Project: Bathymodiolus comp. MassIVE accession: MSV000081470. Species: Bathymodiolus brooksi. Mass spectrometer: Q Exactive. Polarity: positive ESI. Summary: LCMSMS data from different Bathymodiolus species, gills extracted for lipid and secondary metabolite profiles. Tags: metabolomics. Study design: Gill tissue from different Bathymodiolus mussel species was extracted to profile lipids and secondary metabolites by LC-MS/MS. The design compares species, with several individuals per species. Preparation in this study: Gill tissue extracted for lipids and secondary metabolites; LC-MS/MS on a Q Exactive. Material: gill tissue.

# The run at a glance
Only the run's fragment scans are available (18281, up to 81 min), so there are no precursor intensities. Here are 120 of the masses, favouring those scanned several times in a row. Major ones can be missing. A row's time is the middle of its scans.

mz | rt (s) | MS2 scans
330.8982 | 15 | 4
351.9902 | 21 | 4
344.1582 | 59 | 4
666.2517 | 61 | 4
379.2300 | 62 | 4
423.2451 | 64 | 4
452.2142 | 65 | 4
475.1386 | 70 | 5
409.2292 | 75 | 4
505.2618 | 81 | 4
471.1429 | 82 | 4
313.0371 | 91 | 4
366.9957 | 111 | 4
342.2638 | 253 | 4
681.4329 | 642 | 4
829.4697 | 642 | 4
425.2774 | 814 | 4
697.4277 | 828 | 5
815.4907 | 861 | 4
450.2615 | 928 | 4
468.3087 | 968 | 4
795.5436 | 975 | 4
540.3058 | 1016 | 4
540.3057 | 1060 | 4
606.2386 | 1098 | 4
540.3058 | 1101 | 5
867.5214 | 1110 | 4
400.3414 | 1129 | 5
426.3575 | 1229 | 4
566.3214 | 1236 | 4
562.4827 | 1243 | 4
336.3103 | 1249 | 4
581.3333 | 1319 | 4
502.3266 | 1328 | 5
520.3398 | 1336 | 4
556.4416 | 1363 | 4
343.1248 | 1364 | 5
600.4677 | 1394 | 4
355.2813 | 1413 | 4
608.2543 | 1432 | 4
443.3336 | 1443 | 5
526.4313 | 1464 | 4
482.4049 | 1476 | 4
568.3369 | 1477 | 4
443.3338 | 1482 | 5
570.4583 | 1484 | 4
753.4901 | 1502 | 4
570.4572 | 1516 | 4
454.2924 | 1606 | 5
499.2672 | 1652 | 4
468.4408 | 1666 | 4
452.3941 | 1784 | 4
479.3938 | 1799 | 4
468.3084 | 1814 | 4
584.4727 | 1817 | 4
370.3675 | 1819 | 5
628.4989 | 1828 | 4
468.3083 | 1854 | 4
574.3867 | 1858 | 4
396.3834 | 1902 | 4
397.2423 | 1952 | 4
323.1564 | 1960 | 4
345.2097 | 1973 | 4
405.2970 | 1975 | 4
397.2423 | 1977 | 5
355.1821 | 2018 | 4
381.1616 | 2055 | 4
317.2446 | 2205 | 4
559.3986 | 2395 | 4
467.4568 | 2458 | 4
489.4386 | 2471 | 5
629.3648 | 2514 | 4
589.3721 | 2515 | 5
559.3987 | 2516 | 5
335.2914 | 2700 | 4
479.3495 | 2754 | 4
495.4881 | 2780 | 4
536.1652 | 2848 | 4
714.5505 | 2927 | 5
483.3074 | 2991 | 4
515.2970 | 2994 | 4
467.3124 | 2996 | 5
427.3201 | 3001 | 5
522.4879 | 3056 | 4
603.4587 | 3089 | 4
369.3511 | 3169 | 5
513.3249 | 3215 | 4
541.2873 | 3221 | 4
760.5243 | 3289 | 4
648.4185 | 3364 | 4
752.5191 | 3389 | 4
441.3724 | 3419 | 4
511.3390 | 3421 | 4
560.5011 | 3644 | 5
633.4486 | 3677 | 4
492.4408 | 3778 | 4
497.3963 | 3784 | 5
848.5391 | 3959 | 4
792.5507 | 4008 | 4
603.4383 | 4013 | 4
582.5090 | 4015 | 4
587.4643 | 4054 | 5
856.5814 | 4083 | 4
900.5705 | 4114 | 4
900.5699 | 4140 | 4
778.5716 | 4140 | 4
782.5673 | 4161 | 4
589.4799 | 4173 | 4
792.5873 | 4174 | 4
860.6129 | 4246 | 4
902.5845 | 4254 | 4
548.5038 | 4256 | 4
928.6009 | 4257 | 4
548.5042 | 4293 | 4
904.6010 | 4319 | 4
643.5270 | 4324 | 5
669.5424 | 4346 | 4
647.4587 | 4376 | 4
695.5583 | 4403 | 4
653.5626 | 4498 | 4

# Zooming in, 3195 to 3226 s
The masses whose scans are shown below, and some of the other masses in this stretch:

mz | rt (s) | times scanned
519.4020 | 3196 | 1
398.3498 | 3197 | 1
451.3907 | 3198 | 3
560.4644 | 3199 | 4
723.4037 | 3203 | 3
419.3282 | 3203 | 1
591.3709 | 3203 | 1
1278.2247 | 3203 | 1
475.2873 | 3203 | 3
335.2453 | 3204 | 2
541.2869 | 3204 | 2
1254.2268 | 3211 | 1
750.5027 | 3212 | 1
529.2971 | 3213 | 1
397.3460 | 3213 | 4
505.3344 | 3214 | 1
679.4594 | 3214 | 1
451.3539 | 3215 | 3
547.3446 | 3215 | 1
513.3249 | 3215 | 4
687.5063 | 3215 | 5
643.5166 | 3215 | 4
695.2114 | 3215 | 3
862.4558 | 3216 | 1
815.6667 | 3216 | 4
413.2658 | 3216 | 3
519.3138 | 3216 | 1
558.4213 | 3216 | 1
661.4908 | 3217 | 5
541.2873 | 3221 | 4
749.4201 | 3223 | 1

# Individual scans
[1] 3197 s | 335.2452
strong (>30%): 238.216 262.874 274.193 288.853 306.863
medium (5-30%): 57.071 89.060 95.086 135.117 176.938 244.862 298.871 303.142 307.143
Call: Fragments with one fitting formula: 135.117 C10H15+, 95.086 C7H11+, 89.060 C4H9O2+.

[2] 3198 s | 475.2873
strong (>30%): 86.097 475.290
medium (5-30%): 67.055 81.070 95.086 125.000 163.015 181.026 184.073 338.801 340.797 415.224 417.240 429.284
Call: Fragments with one fitting formula: 95.086 C7H11+, 86.097 C5H12N+, 81.070 C6H9+, 67.055 C5H7+.

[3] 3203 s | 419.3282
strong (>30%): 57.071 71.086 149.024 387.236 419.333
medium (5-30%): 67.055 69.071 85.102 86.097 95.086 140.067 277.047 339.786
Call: Fragments with one fitting formula: 95.086 C7H11+, 86.097 C5H12N+, 85.102 C6H13+, 71.086 C5H11+, 69.071 C5H9+. Possible markers: 86.097 (leucine or isoleucine immonium).

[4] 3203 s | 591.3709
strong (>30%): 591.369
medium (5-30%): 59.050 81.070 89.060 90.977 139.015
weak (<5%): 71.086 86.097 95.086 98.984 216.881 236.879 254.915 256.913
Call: Fragments with one fitting formula: 95.086 C7H11+, 89.060 C4H9O2+, 86.097 C5H12N+, 81.070 C6H9+, 71.086 C5H11+, 59.050 C3H7O+. Possible markers: 89.060 (polyethylene glycol unit), 86.097 (leucine or isoleucine immonium).

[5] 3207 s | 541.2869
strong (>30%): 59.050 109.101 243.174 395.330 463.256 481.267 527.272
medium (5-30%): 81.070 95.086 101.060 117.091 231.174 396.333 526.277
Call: Losses from the precursor: C2H4O2 to 481.267. Fragments with one fitting formula: 117.091 C6H13O2+, 109.101 C8H13+, 101.060 C5H9O2+, 95.086 C7H11+, 81.070 C6H9+.

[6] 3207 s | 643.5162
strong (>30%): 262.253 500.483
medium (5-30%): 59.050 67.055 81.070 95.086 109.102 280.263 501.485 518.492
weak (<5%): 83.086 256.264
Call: [M+H]+ of C36H71N2O5P; a weak lead is CCCCCCCCCC=CCCC=CC(O)C(COP(=O)(O)CCN)NC(=O)CCCCCCCCCCCCCCC or something close to it.
Fragment ions:
m/z 500.483 C34H62NO+
m/z 262.253 C18H32N+
m/z 256.264 C16H34NO+
m/z 109.102 C8H13+
m/z 95.086 C7H11+
m/z 83.086 C6H11+
m/z 81.070 C6H9+
m/z 67.055 C5H7+
m/z 59.050 C3H7O+
Chance of each structure for C36H71N2O5P [M+H]+:
38% CCCCCCCCCC=CCCC=CC(O)C(COP(=O)(O)CCN)NC(=O)CCCCCCCCCCCCCCC
62% other

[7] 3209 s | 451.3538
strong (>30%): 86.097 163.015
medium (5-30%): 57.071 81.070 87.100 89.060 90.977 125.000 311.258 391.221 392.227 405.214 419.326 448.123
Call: Fragments with one fitting formula: 89.060 C4H9O2+, 86.097 C5H12N+, 81.070 C6H9+. Possible markers: 89.060 (polyethylene glycol unit).

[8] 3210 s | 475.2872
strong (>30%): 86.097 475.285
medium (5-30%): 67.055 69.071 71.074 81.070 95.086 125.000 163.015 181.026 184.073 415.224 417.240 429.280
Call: Fragments with one fitting formula: 95.086 C7H11+, 86.097 C5H12N+, 81.070 C6H9+, 69.071 C5H9+, 67.055 C5H7+.

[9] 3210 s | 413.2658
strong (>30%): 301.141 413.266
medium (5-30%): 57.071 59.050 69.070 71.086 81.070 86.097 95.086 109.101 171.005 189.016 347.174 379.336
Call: Fragments with one fitting formula: 109.101 C8H13+, 95.086 C7H11+, 86.097 C5H12N+, 81.070 C6H9+, 71.086 C5H11+, 69.070 C5H9+.

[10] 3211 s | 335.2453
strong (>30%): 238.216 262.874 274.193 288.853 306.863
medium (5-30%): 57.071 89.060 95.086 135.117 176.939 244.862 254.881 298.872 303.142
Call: Fragments with one fitting formula: 135.117 C10H15+, 95.086 C7H11+, 89.060 C4H9O2+.

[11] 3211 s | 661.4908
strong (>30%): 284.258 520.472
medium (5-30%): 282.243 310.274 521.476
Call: Ion C35H70N2O7P+, likely [M+H]+ of C35H69N2O7P; structure open.
Fragment ions:
m/z 520.472 C33H62NO3+
m/z 284.258 C17H34NO2+

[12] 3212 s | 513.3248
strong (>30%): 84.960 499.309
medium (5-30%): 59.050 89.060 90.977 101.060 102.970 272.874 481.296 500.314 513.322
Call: Fragments with one fitting formula: 101.060 C5H9O2+, 89.060 C4H9O2+.

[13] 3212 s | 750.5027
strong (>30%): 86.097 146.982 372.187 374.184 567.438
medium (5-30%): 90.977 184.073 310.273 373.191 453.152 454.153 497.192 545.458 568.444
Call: [M+Na]+ of PC 32:3, C40H74NO8P.
Fragment ions:
m/z 545.458 C35H61O4+
m/z 373.191 C20H31NaO3P+
m/z 310.273 C17H37NNaO2+
m/z 146.982 C2H5NaO4P+
m/z 86.097 C5H12N+

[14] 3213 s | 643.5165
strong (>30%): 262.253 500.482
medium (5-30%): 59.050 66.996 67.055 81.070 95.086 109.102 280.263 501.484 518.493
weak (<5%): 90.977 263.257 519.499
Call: [M+H]+ of C36H71N2O5P; a weak lead is CCCCCCCCCC=CCCC=CC(O)C(COP(=O)(O)CCN)NC(=O)CCCCCCCCCCCCCCC or something close to it. Class: Sphingolipids.
Fragment ions:
m/z 518.493 C34H64NO2+
m/z 500.482 C34H62NO+
m/z 262.253 C18H32N+
m/z 109.102 C8H13+
m/z 95.086 C7H11+
m/z 81.070 C6H9+
m/z 67.055 C5H7+
m/z 59.050 C3H7O+
Chance of each structure for C36H71N2O5P [M+H]+:
38% CCCCCCCCCC=CCCC=CC(O)C(COP(=O)(O)CCN)NC(=O)CCCCCCCCCCCCCCC
62% other

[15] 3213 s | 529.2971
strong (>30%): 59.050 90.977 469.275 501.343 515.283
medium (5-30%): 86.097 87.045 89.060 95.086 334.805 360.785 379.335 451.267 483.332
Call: Fragments with one fitting formula: 95.086 C7H11+, 89.060 C4H9O2+, 87.045 C4H7O2+, 86.097 C5H12N+. Possible markers: 89.060 (polyethylene glycol unit), 86.097 (leucine or isoleucine immonium).

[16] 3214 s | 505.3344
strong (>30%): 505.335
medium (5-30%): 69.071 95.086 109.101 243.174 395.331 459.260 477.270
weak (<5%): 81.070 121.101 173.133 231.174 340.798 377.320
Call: Ion formula C24H50NaO9+; adduct and structure open. This ion alone may not settle the call.
Fragment ions:
m/z 505.335 C24H50NaO9+ precursor
m/z 243.174 C17H23O+
m/z 231.174 C16H23O+
m/z 173.133 C13H17+
m/z 121.101 C9H13+
m/z 109.101 C8H13+
m/z 95.086 C7H11+
m/z 81.070 C6H9+
m/z 69.071 C5H9+

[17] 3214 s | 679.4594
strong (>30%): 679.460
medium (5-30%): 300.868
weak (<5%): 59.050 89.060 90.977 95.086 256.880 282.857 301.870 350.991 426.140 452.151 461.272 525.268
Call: Ion formula C33H68NaO12+; adduct and structure open. This ion alone may not settle the call.

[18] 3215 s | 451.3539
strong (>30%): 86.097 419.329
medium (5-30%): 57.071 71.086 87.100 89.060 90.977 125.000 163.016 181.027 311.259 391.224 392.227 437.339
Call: Losses from the precursor: CH4O to 419.329. Fragments with one fitting formula: 89.060 C4H9O2+, 86.097 C5H12N+, 71.086 C5H11+. Possible markers: 89.060 (polyethylene glycol unit). Ranked ion formulas (unconfirmed): C26H47N2O4+, score 0.08.

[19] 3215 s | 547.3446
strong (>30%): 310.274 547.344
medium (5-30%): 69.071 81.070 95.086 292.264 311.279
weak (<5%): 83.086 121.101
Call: Best ion formula, uncertain: C26H52NaO10+. This ion alone may not settle the call.

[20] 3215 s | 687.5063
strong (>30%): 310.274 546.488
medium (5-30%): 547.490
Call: Best ion formula, uncertain: C37H72N2O7P+.
Fragment ions:
m/z 546.488 C35H64NO3+

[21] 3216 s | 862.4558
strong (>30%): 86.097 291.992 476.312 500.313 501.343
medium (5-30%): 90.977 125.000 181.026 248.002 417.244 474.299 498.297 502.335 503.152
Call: Fragments with one fitting formula: 86.097 C5H12N+.

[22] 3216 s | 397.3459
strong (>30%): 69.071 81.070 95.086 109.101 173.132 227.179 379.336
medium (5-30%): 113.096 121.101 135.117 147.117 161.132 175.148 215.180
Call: Losses from the precursor: H2O to 379.336. Fragments with one fitting formula: 173.132 C13H17+, 147.117 C11H15+, 135.117 C10H15+, 121.101 C9H13+, 113.096 C7H13O+, 109.101 C8H13+, 95.086 C7H11+, 81.070 C6H9+, 69.071 C5H9+.

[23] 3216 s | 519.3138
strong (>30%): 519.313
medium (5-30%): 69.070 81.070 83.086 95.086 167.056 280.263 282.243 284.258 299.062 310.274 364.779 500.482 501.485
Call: Reads as siloxane background ion. A better scan would help confirm this.

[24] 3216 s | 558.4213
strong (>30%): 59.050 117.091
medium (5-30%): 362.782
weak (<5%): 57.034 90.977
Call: Tentatively PPG (9), CC(O)COC(C)COC(C)COC(C)COC(C)COC(C)COC(C)COC(C)COC(C)CO (C27H56O10, [M+NH4]+). Class: Organooxygen compounds.
Fragment ions:
m/z 117.091 C6H13O2+
m/z 59.050 C3H7O+
m/z 57.034 C3H5O+
Chance of each structure for C27H56O10 [M+NH4]+:
58% PPG (9), CC(O)COC(C)COC(C)COC(C)COC(C)COC(C)COC(C)COC(C)COC(C)CO
42% other

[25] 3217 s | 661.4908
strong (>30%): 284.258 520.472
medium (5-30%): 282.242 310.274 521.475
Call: Ion C35H70N2O7P+, likely [M+H]+ of C35H69N2O7P; structure open.
Fragment ions:
m/z 520.472 C33H62NO3+

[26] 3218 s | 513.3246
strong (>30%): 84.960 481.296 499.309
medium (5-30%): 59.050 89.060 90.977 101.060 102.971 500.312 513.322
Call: Fragments with one fitting formula: 101.060 C5H9O2+, 89.060 C4H9O2+.

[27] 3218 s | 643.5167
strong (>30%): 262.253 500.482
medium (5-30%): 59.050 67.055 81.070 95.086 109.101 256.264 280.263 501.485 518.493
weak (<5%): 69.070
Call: [M+H]+ of C36H71N2O5P; a weak lead is CCCCCCCCCC=CCCC=CC(O)C(COP(=O)(O)CCN)NC(=O)CCCCCCCCCCCCCCC or something close to it.
Fragment ions:
m/z 500.482 C34H62NO+
m/z 262.253 C18H32N+
m/z 256.264 C16H34NO+
m/z 109.101 C8H13+
m/z 95.086 C7H11+
m/z 81.070 C6H9+
m/z 69.070 C5H9+
m/z 67.055 C5H7+
m/z 59.050 C3H7O+
Chance of each structure for C36H71N2O5P [M+H]+:
38% CCCCCCCCCC=CCCC=CC(O)C(COP(=O)(O)CCN)NC(=O)CCCCCCCCCCCCCCC
62% other

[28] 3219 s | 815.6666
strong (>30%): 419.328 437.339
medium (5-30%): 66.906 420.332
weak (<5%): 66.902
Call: Ion formula C56H88NaO2+; adduct and structure open.

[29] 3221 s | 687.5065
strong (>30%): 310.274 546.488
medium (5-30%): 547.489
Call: Best ion formula, uncertain: C37H72N2O7P+.
Fragment ions:
m/z 546.488 C35H64NO3+

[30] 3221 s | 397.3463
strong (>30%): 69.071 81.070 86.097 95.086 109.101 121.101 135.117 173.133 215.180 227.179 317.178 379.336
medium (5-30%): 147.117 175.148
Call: Losses from the precursor: H2O to 379.336. Fragments with one fitting formula: 173.133 C13H17+, 135.117 C10H15+, 121.101 C9H13+, 109.101 C8H13+, 95.086 C7H11+, 86.097 C5H12N+, 81.070 C6H9+, 69.071 C5H9+. Possible markers: 86.097 (leucine or isoleucine immonium).

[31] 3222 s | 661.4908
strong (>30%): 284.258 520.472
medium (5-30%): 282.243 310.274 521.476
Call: Ion C35H70N2O7P+, likely [M+H]+ of C35H69N2O7P; structure open.
Fragment ions:
m/z 520.472 C33H62NO3+
m/z 284.258 C17H34NO2+
m/z 282.243 C17H32NO2+

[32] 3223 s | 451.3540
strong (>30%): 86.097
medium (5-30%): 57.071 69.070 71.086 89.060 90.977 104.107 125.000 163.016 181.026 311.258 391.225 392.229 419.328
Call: Losses from the precursor: CH4O to 419.328. Fragments with one fitting formula: 104.107 C5H14NO+, 89.060 C4H9O2+, 86.097 C5H12N+, 71.086 C5H11+, 69.070 C5H9+. Possible markers: 89.060 (polyethylene glycol unit).

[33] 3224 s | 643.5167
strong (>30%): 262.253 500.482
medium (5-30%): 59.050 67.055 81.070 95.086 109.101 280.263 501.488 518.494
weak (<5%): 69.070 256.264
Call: [M+H]+ of C36H71N2O5P; a weak lead is CCCCCCCCCC=CCCC=CC(O)C(COP(=O)(O)CCN)NC(=O)CCCCCCCCCCCCCCC or something close to it.
Fragment ions:
m/z 518.494 C34H64NO2+
m/z 500.482 C34H62NO+
m/z 256.264 C16H34NO+
m/z 109.101 C8H13+
m/z 95.086 C7H11+
m/z 81.070 C6H9+
m/z 69.070 C5H9+
m/z 67.055 C5H7+
m/z 59.050 C3H7O+
Chance of each structure for C36H71N2O5P [M+H]+:
38% CCCCCCCCCC=CCCC=CC(O)C(COP(=O)(O)CCN)NC(=O)CCCCCCCCCCCCCCC
62% other

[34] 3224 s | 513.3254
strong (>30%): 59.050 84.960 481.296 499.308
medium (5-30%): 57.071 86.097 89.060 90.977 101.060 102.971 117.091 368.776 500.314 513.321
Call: Fragments with one fitting formula: 117.091 C6H13O2+, 101.060 C5H9O2+, 89.060 C4H9O2+, 86.097 C5H12N+, 57.071 C4H9+. Possible markers: 89.060 (polyethylene glycol unit).

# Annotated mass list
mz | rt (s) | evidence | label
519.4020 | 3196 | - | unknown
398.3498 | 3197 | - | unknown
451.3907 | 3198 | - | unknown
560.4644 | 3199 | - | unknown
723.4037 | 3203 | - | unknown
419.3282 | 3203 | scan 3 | unknown
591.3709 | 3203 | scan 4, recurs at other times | unknown (perhaps background, or a peak's tail)
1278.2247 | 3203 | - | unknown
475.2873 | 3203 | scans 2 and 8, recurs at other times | unknown (perhaps background, or a peak's tail)
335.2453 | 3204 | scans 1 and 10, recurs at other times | unknown (perhaps background, or a peak's tail)
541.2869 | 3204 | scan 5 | unknown
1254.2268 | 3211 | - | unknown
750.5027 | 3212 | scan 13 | PC 32:3, C40H74NO8P [M+Na]+
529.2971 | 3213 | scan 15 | unknown
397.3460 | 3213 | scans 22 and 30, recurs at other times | unknown (perhaps background, or a peak's tail)
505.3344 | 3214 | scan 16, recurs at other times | probably C24H50NaO9+ (perhaps background, or a peak's tail)
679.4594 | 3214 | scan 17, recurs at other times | probably C33H68NaO12+ (perhaps background, or a peak's tail)
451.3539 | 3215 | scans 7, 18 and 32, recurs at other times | unknown (perhaps background, or a peak's tail)
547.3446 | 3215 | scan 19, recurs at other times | tentatively C26H52NaO10+ (perhaps background, or a peak's tail)
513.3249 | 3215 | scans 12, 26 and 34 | unknown
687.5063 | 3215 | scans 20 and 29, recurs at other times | tentatively C37H72N2O7P+ (perhaps background, or a peak's tail)
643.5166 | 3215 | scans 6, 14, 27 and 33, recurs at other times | tentatively CCCCCCCCCC=CCCC=CC(O)C(COP(=O)(O)CCN)NC(=O)CCCCCCCCCCCCCCC or an isomer, C36H71N2O5P [M+H]+ (perhaps background, or a peak's tail)
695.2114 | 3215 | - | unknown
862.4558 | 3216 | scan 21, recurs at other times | unknown (perhaps background, or a peak's tail)
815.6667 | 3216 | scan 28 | probably C56H88NaO2+
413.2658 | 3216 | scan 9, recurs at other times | unknown (perhaps background, or a peak's tail)
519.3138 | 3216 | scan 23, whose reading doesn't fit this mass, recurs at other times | unknown (perhaps background, or a peak's tail)
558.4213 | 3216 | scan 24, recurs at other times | tentatively PPG (9), C27H56O10 [M+NH4]+, usually a lab contaminant (perhaps background, or a peak's tail)
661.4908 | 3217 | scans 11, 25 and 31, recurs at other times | probably C35H69N2O7P [M+H]+ (perhaps background, or a peak's tail)
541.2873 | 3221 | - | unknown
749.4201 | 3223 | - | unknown